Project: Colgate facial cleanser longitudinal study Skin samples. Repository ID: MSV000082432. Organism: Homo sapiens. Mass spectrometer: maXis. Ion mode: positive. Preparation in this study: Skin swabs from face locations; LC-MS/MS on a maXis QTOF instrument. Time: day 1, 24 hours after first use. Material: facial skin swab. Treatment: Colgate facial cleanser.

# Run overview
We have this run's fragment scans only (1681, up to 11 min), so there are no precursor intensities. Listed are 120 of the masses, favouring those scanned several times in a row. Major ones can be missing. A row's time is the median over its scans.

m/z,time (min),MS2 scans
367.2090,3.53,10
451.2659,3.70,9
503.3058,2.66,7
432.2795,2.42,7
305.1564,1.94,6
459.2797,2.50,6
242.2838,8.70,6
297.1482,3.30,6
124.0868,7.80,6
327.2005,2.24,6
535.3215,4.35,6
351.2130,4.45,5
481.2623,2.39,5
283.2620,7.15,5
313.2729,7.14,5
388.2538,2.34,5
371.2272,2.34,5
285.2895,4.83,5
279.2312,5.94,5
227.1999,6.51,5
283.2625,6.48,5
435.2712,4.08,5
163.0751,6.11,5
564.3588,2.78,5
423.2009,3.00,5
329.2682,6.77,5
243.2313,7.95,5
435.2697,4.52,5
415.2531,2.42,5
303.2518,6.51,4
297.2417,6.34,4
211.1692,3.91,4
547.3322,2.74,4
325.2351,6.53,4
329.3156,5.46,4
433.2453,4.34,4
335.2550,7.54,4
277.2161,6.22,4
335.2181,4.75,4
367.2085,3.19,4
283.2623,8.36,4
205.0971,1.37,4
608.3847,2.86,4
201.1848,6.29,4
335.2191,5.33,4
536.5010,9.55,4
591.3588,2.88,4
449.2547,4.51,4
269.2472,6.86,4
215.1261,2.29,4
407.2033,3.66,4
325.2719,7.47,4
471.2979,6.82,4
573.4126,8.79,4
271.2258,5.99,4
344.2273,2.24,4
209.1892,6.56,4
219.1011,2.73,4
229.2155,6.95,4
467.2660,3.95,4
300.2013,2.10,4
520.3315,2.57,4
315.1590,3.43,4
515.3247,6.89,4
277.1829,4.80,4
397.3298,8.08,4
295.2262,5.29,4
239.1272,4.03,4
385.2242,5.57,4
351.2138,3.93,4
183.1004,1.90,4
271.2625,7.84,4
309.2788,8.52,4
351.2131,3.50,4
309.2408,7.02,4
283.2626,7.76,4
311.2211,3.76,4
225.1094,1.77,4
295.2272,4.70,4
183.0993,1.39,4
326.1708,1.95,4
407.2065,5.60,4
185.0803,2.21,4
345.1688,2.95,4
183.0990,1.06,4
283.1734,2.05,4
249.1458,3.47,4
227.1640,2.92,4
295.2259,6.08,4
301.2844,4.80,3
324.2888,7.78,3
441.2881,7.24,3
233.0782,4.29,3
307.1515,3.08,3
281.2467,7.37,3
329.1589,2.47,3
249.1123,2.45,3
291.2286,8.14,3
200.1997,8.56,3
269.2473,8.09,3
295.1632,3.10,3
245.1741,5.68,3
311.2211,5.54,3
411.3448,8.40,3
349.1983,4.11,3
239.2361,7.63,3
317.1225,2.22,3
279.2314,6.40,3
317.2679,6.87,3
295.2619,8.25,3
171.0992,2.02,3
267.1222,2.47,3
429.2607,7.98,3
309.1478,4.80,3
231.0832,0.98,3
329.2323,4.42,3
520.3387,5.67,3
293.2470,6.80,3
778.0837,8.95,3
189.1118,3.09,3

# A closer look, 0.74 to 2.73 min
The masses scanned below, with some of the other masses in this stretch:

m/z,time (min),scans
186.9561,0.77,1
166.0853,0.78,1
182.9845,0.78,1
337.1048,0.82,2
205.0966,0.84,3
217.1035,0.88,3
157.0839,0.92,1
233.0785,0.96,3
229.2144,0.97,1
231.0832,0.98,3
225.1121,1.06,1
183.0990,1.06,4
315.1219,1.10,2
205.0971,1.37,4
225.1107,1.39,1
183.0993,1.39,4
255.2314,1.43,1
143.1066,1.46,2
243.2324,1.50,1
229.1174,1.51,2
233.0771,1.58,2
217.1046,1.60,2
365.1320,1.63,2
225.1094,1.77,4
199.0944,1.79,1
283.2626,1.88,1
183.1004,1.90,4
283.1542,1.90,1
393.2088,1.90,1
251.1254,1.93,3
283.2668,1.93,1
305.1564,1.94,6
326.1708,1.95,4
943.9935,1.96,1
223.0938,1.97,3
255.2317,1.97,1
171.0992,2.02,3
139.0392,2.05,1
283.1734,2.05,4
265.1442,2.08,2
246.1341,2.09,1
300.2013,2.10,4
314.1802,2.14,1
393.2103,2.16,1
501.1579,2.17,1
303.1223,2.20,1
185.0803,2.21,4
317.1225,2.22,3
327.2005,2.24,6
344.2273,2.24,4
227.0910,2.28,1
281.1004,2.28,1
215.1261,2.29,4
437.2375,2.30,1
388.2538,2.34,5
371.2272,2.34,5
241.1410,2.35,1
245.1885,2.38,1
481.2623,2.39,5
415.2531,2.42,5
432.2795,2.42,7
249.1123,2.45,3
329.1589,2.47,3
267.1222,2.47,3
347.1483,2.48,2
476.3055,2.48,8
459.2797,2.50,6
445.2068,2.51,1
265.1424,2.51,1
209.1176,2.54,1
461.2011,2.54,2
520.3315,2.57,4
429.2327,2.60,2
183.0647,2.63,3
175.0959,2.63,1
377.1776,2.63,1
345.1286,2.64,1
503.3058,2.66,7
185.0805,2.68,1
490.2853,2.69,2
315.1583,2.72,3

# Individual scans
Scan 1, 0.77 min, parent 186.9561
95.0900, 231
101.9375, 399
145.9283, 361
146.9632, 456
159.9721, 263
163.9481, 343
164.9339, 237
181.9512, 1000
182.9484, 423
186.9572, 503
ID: Likely inorganic or metal-containing ion. This scan alone may not settle the call.

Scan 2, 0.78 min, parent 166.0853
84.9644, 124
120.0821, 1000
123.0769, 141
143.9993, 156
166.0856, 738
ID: Ion formula probably C9H12NO2+. This scan alone may not settle the call.

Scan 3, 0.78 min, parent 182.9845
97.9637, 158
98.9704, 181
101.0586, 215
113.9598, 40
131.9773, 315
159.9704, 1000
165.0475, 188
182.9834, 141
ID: Likely inorganic or metal-containing ion.

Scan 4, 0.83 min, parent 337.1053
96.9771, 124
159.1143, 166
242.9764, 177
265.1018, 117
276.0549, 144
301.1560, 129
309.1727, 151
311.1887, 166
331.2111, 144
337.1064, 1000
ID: Ion formula C18H18NaO5+; adduct and structure open. Another ion of the same compound would help confirm this.

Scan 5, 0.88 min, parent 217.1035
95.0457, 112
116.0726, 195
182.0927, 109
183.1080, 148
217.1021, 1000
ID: Ion formula probably C6H13N6O3+. This scan alone may not settle the call.

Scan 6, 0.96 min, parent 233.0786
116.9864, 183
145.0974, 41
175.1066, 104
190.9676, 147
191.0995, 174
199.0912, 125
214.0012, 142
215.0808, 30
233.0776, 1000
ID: Ion formula probably C11H14NaO4+. This scan alone may not settle the call.

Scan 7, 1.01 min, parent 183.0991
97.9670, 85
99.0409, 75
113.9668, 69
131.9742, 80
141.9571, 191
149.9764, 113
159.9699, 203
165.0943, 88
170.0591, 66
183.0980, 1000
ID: Likely inorganic or metal-containing ion. This scan alone may not settle the call.

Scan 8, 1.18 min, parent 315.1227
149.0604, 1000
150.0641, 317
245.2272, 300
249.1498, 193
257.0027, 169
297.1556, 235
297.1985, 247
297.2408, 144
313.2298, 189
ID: Ion formula probably C18H19O5+. Much of the strong signal is not assigned to this ion.

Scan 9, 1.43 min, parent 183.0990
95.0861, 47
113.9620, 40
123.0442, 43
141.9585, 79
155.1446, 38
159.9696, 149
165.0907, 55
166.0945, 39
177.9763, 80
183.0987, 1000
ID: Ion formula probably C6H11N6O+. This scan alone may not settle the call.

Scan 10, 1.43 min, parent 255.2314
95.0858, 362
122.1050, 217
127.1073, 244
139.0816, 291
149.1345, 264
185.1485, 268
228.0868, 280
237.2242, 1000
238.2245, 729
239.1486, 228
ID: C16H31O2+; most likely C16H30O2 as [M+H]+. No structure assigned. Much of the strong signal is not assigned to this ion.

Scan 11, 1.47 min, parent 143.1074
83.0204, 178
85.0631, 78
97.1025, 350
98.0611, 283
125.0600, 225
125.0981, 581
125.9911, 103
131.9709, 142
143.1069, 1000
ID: Ion formula probably C8H15O2+.

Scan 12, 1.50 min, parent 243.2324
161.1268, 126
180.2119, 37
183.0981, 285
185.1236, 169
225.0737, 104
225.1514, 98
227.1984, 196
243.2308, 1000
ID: Ion formula probably C15H31O2+. This scan alone may not settle the call.

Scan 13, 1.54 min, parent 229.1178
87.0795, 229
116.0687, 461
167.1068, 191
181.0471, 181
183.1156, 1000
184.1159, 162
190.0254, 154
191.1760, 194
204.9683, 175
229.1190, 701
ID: Ion formula probably C10H17N2O4+. This scan alone may not settle the call.

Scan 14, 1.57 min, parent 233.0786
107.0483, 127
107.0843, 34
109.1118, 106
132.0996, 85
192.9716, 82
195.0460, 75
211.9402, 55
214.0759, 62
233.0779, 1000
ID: Ion formula probably C11H14NaO4+. This scan alone may not settle the call.

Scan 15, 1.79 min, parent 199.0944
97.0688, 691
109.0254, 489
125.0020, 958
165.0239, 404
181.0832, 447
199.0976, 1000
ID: Ion formula probably C10H15O4+. This scan alone may not settle the call. Much of the strong signal is not assigned to this ion.

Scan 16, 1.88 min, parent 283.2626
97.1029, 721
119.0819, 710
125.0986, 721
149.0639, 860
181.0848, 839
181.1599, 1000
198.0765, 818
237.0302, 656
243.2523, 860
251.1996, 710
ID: Ion formula C18H35O2+; adduct and structure open. Much of the strong signal is not assigned to this ion.

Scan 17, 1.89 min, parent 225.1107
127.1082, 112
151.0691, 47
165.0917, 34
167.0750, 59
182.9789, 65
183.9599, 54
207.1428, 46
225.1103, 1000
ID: Ion formula probably C12H17O4+. This scan alone may not settle the call.

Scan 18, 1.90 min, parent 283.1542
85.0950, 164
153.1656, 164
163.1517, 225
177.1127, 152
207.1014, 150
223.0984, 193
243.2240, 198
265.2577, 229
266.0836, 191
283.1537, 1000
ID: Ion formula probably C15H23O5+. This scan alone may not settle the call.

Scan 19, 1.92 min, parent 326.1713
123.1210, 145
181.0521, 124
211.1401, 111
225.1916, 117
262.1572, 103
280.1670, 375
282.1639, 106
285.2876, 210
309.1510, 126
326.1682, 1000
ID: Ion formula probably C15H24N3O5+. This scan alone may not settle the call.

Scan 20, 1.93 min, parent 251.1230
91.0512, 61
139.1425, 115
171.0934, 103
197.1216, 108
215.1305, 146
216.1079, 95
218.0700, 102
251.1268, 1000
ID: Ion formula probably C12H20NaO4+. This scan alone may not settle the call.

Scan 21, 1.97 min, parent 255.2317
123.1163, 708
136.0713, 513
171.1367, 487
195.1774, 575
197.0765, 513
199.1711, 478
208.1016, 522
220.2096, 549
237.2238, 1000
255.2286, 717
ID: Fragments with one fitting formula: 123.1163 C9H15+. No formula scored well. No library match.

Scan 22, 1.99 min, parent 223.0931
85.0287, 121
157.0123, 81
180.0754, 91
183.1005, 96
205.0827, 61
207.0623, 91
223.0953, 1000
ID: Ion formula probably C10H16NaO4+.
Structure candidates for C10H16O4 [M+Na]+, most likely first:
- 1,4,9,12-tetraoxadispiro[4.2.48.25]tetradecane, C1COC2(CCC3(CC2)OCCO3)O1: 0.12
- none of these: 0.88
Peak formulas, by exact mass:
- 85.0287: C4H5O2+
- 183.1005: C10H15O3+
- 205.0827: C10H14NaO3+
- 207.0623: C9H12NaO4+
- 223.0953: C10H16NaO4+ precursor

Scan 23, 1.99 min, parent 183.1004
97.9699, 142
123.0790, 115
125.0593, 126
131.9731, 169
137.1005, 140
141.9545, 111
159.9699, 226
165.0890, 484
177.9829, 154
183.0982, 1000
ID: Neutral losses: H2O to 165.0890, C2H4O2 to 123.0790. No formula scored well. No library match.

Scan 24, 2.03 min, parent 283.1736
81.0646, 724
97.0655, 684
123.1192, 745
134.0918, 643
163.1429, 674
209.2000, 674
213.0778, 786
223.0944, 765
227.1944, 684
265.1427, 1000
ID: Fragments with one fitting formula: 163.1429 C7H19N2O2+, 97.0655 C6H9O+. No formula scored well. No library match.

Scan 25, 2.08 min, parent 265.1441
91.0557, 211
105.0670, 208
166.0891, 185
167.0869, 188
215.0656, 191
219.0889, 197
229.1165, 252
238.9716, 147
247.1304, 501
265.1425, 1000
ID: Ion formula C15H21O4+; adduct and structure open. This scan alone may not settle the call.

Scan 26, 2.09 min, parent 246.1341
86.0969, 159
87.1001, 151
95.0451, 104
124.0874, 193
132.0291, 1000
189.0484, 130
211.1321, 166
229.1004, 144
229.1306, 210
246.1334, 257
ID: C11H20NO5+; most likely C11H19NO5 as [M+H]+. No structure assigned. This scan alone may not settle the call.
Peak formulas, by exact mass:
- 86.0969: C5H12N+
- 132.0291: C4H6NO4+
- 246.1334: C11H20NO5+ precursor

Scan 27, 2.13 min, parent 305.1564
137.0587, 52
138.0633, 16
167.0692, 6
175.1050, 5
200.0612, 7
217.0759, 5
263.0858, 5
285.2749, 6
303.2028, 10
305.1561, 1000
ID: Ion formula C12H26NaO7+; adduct and structure open. Another ion of the same compound would help confirm this.

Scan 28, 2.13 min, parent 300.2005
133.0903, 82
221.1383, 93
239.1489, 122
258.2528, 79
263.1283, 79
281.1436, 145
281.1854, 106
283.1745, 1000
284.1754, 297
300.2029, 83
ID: Ion formula probably C12H30NO7+. Another ion of the same compound would help confirm this.
Peak formulas, by exact mass:
- 221.1383: C10H21O5+
- 239.1489: C10H23O6+
- 283.1745: C12H27O7+
- 300.2029: C12H30NO7+ precursor

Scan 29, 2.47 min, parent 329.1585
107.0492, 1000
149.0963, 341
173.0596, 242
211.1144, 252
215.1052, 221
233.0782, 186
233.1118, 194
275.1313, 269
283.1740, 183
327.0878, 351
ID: Ion formula probably C16H25O7+.

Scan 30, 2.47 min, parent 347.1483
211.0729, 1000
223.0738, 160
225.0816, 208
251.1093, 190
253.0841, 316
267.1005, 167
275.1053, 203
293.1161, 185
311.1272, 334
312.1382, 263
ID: C19H23O6+; most likely C19H22O6 as [M+H]+. No structure assigned.
Peak formulas, by exact mass:
- 211.0729: C14H11O2+
- 253.0841: C16H13O3+
- 267.1005: C17H15O3+
- 275.1053: C19H15O2+
- 293.1161: C19H17O3+
- 311.1272: C19H19O4+

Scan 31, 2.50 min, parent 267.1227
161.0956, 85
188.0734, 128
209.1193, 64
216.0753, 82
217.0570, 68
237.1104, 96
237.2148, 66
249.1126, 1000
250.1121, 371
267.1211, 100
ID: Ion formula probably C14H19O5+.
Peak formulas, by exact mass:
- 161.0956: C11H13O+
- 237.1104: C13H17O4+
- 249.1126: C14H17O4+
- 267.1211: C14H19O5+ precursor

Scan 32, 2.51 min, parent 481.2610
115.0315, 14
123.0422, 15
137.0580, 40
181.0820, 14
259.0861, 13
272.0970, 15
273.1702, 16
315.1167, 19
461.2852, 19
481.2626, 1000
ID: Ion formula probably C20H42NaO11+. Another ion of the same compound would help confirm this.

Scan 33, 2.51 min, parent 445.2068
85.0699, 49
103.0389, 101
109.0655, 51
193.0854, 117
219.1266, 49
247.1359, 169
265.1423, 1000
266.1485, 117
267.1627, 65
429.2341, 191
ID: C21H33O10+; most likely C21H32O10 as [M+H]+. No structure assigned.
Structure candidates for C21H32O10 [M+H]+, most likely first:
- dihydrophaseic acid 4-O-glucoside, CC(C=CC1(O)C2(C)COC1(C)CC(OC1OC(CO)C(O)C(O)C1O)C2)=CC(=O)O: 0.20
- none of these: 0.80
Peak formulas, by exact mass:
- 103.0389: C4H7O3+
- 109.0655: C7H9O+
- 193.0854: C11H13O3+
- 265.1423: C15H21O4+

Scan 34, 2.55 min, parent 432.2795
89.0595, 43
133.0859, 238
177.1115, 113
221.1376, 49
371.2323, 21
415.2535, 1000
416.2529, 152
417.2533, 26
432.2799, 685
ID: [M+NH4]+ of C18H38O10, probably Nonaethylene glycol, OCCOCCOCCOCCOCCOCCOCCOCCOCCO. Likely class: Organooxygen compounds.
Structure candidates for C18H38O10 [M+NH4]+, most likely first:
- Nonaethylene glycol, OCCOCCOCCOCCOCCOCCOCCOCCOCCO: 0.87
- none of these: 0.13
Peak formulas, by exact mass:
- 89.0595: C4H9O2+ (*CCOCCO)
- 133.0859: C6H13O3+ (*CCOCCOCCO)
- 177.1115: C8H17O4+ (*CCOCCOCCOCCO)
- 221.1376: C10H21O5+ (*CCOCCOCCOCCOCCO)
- 415.2535: C18H39O10+
- 432.2799: C18H42NO10+ precursor

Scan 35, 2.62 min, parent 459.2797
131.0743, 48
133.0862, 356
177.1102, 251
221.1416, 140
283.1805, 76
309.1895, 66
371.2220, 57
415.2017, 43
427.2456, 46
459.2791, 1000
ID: [M+H]+ of C20H42O11, probably decaethylene glycol, OCCOCCOCCOCCOCCOCCOCCOCCOCCOCCO.

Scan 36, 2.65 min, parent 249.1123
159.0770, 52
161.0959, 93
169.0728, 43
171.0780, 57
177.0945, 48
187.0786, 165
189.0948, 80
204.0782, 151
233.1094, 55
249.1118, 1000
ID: Ion formula C14H17O4+; adduct and structure open.

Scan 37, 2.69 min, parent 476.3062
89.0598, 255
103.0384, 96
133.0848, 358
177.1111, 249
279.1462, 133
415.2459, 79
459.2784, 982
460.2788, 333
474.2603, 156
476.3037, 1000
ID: Comes out with scan 35, and together they fit one molecule, C20H42O11, as [M+H]+ there and [M+NH4]+ here. C20H42O11, seen as [M+NH4]+; assigned to decaethylene glycol, OCCOCCOCCOCCOCCOCCOCCOCCOCCOCCO.
Structure candidates for C20H42O11 [M+NH4]+, most likely first:
- decaethylene glycol, OCCOCCOCCOCCOCCOCCOCCOCCOCCOCCO: 1.00
- none of these: 0.00
Peak formulas, by exact mass:
- 89.0598: C4H9O2+ (*CCOCCO)
- 103.0384: C4H7O3+
- 133.0848: C6H13O3+ (*CCOCCOCCO)
- 177.1111: C8H17O4+ (*CCOCCOCCOCCO)
- 459.2784: C20H43O11+
- 476.3037: C20H46NO11+ precursor

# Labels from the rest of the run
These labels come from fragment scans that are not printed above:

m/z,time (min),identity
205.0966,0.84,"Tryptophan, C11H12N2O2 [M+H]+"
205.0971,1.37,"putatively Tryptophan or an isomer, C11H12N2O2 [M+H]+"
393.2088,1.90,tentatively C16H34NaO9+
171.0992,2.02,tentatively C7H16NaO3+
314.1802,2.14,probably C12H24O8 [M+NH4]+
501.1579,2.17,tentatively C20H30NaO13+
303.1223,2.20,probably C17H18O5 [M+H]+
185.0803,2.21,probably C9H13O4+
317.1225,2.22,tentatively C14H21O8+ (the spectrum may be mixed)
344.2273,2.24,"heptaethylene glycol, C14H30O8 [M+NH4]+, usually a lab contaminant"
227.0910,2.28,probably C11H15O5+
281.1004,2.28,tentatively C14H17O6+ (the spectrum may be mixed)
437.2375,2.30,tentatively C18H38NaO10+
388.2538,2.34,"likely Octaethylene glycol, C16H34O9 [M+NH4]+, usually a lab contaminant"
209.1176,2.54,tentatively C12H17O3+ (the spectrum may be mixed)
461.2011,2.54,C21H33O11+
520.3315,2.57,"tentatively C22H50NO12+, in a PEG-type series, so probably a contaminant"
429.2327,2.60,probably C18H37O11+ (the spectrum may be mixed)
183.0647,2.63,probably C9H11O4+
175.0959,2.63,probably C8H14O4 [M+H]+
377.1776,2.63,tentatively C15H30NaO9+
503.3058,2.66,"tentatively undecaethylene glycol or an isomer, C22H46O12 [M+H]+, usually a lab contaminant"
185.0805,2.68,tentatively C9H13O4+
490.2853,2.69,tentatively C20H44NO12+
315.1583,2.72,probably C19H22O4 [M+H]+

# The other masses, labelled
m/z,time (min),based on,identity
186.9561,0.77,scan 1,probably an inorganic or metal-containing ion
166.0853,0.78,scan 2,tentatively C9H12NO2+
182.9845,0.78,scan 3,probably an inorganic or metal-containing ion
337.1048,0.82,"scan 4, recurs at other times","probably C18H18NaO5+ (perhaps background, or a peak's tail)"
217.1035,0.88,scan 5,tentatively C6H13N6O3+
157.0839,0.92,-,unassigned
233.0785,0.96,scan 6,tentatively C11H14NaO4+
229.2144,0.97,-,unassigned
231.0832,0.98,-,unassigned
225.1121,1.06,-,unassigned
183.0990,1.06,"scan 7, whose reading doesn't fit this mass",unassigned
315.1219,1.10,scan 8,tentatively C18H19O5+ (the spectrum may be mixed)
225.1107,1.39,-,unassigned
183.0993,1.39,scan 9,tentatively C6H11N6O+
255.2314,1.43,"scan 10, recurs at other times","probably C16H30O2 [M+H]+ (the spectrum may be mixed) (perhaps background, or a peak's tail)"
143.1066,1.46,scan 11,tentatively C8H15O2+
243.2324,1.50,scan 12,tentatively C15H31O2+
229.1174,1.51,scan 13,tentatively C10H17N2O4+
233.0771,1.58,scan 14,tentatively C11H14NaO4+
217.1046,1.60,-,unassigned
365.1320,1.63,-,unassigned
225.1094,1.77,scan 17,tentatively C12H17O4+
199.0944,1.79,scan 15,tentatively C10H15O4+ (the spectrum may be mixed)
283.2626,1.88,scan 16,probably C18H35O2+ (the spectrum may be mixed)
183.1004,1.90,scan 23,unassigned
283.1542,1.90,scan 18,tentatively C15H23O5+
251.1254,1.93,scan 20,tentatively C12H20NaO4+
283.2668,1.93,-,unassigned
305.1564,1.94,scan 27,probably C12H26NaO7+
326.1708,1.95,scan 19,tentatively C15H24N3O5+
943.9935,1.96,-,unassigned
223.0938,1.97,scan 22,tentatively C10H16NaO4+
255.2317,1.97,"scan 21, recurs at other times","unassigned (perhaps background, or a peak's tail)"
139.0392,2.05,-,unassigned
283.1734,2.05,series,"probably a PEG-type polymer or detergent, in a series 44.026 Da apart in neutral mass"
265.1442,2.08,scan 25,probably C15H21O4+
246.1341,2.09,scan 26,probably C11H19NO5 [M+H]+
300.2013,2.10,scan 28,tentatively C12H30NO7+
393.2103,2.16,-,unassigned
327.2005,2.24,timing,"probably [M+H]+ of the molecule that gives 344.2273 (heptaethylene glycol), usually a lab contaminant"
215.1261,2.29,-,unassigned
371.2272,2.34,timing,"probably [M+H]+ of the molecule that gives 388.2538 (likely Octaethylene glycol), usually a lab contaminant"
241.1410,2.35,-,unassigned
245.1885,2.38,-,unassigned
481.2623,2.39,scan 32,tentatively C20H42NaO11+
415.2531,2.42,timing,"probably [M+H]+ of the molecule that gives 432.2795 (likely Nonaethylene glycol), usually a lab contaminant"
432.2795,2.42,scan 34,"likely Nonaethylene glycol, C18H38O10 [M+NH4]+, usually a lab contaminant"
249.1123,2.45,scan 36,probably C14H17O4+
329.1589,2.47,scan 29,tentatively C16H25O7+
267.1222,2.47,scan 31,tentatively C14H19O5+
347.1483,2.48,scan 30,probably C19H22O6 [M+H]+
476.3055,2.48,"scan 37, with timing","probably [M+NH4]+ of the molecule that gives 459.2797 (likely decaethylene glycol), usually a lab contaminant"
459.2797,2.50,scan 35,"likely decaethylene glycol, C20H42O11 [M+H]+, usually a lab contaminant"
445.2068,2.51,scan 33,probably C21H32O10 [M+H]+
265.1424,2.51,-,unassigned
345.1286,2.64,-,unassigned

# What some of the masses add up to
- At 2.24 min, 2 masses probably come from one molecule, heptaethylene glycol (C14H30O8), usually a lab contaminant: 344.2273 [M+NH4]+ and 327.2005 [M+H]+.
- At 2.34 min, 2 masses probably come from one molecule, likely Octaethylene glycol (C16H34O9), usually a lab contaminant: 388.2538 [M+NH4]+ and 371.2272 [M+H]+.
- At 2.42 min, 2 masses probably come from one molecule, likely Nonaethylene glycol (C18H38O10), usually a lab contaminant: 432.2795 [M+NH4]+ and 415.2531 [M+H]+.
- At 2.50 min, 2 masses probably come from one molecule, likely decaethylene glycol (C20H42O11), usually a lab contaminant: 459.2797 [M+H]+ and 476.3055 [M+NH4]+.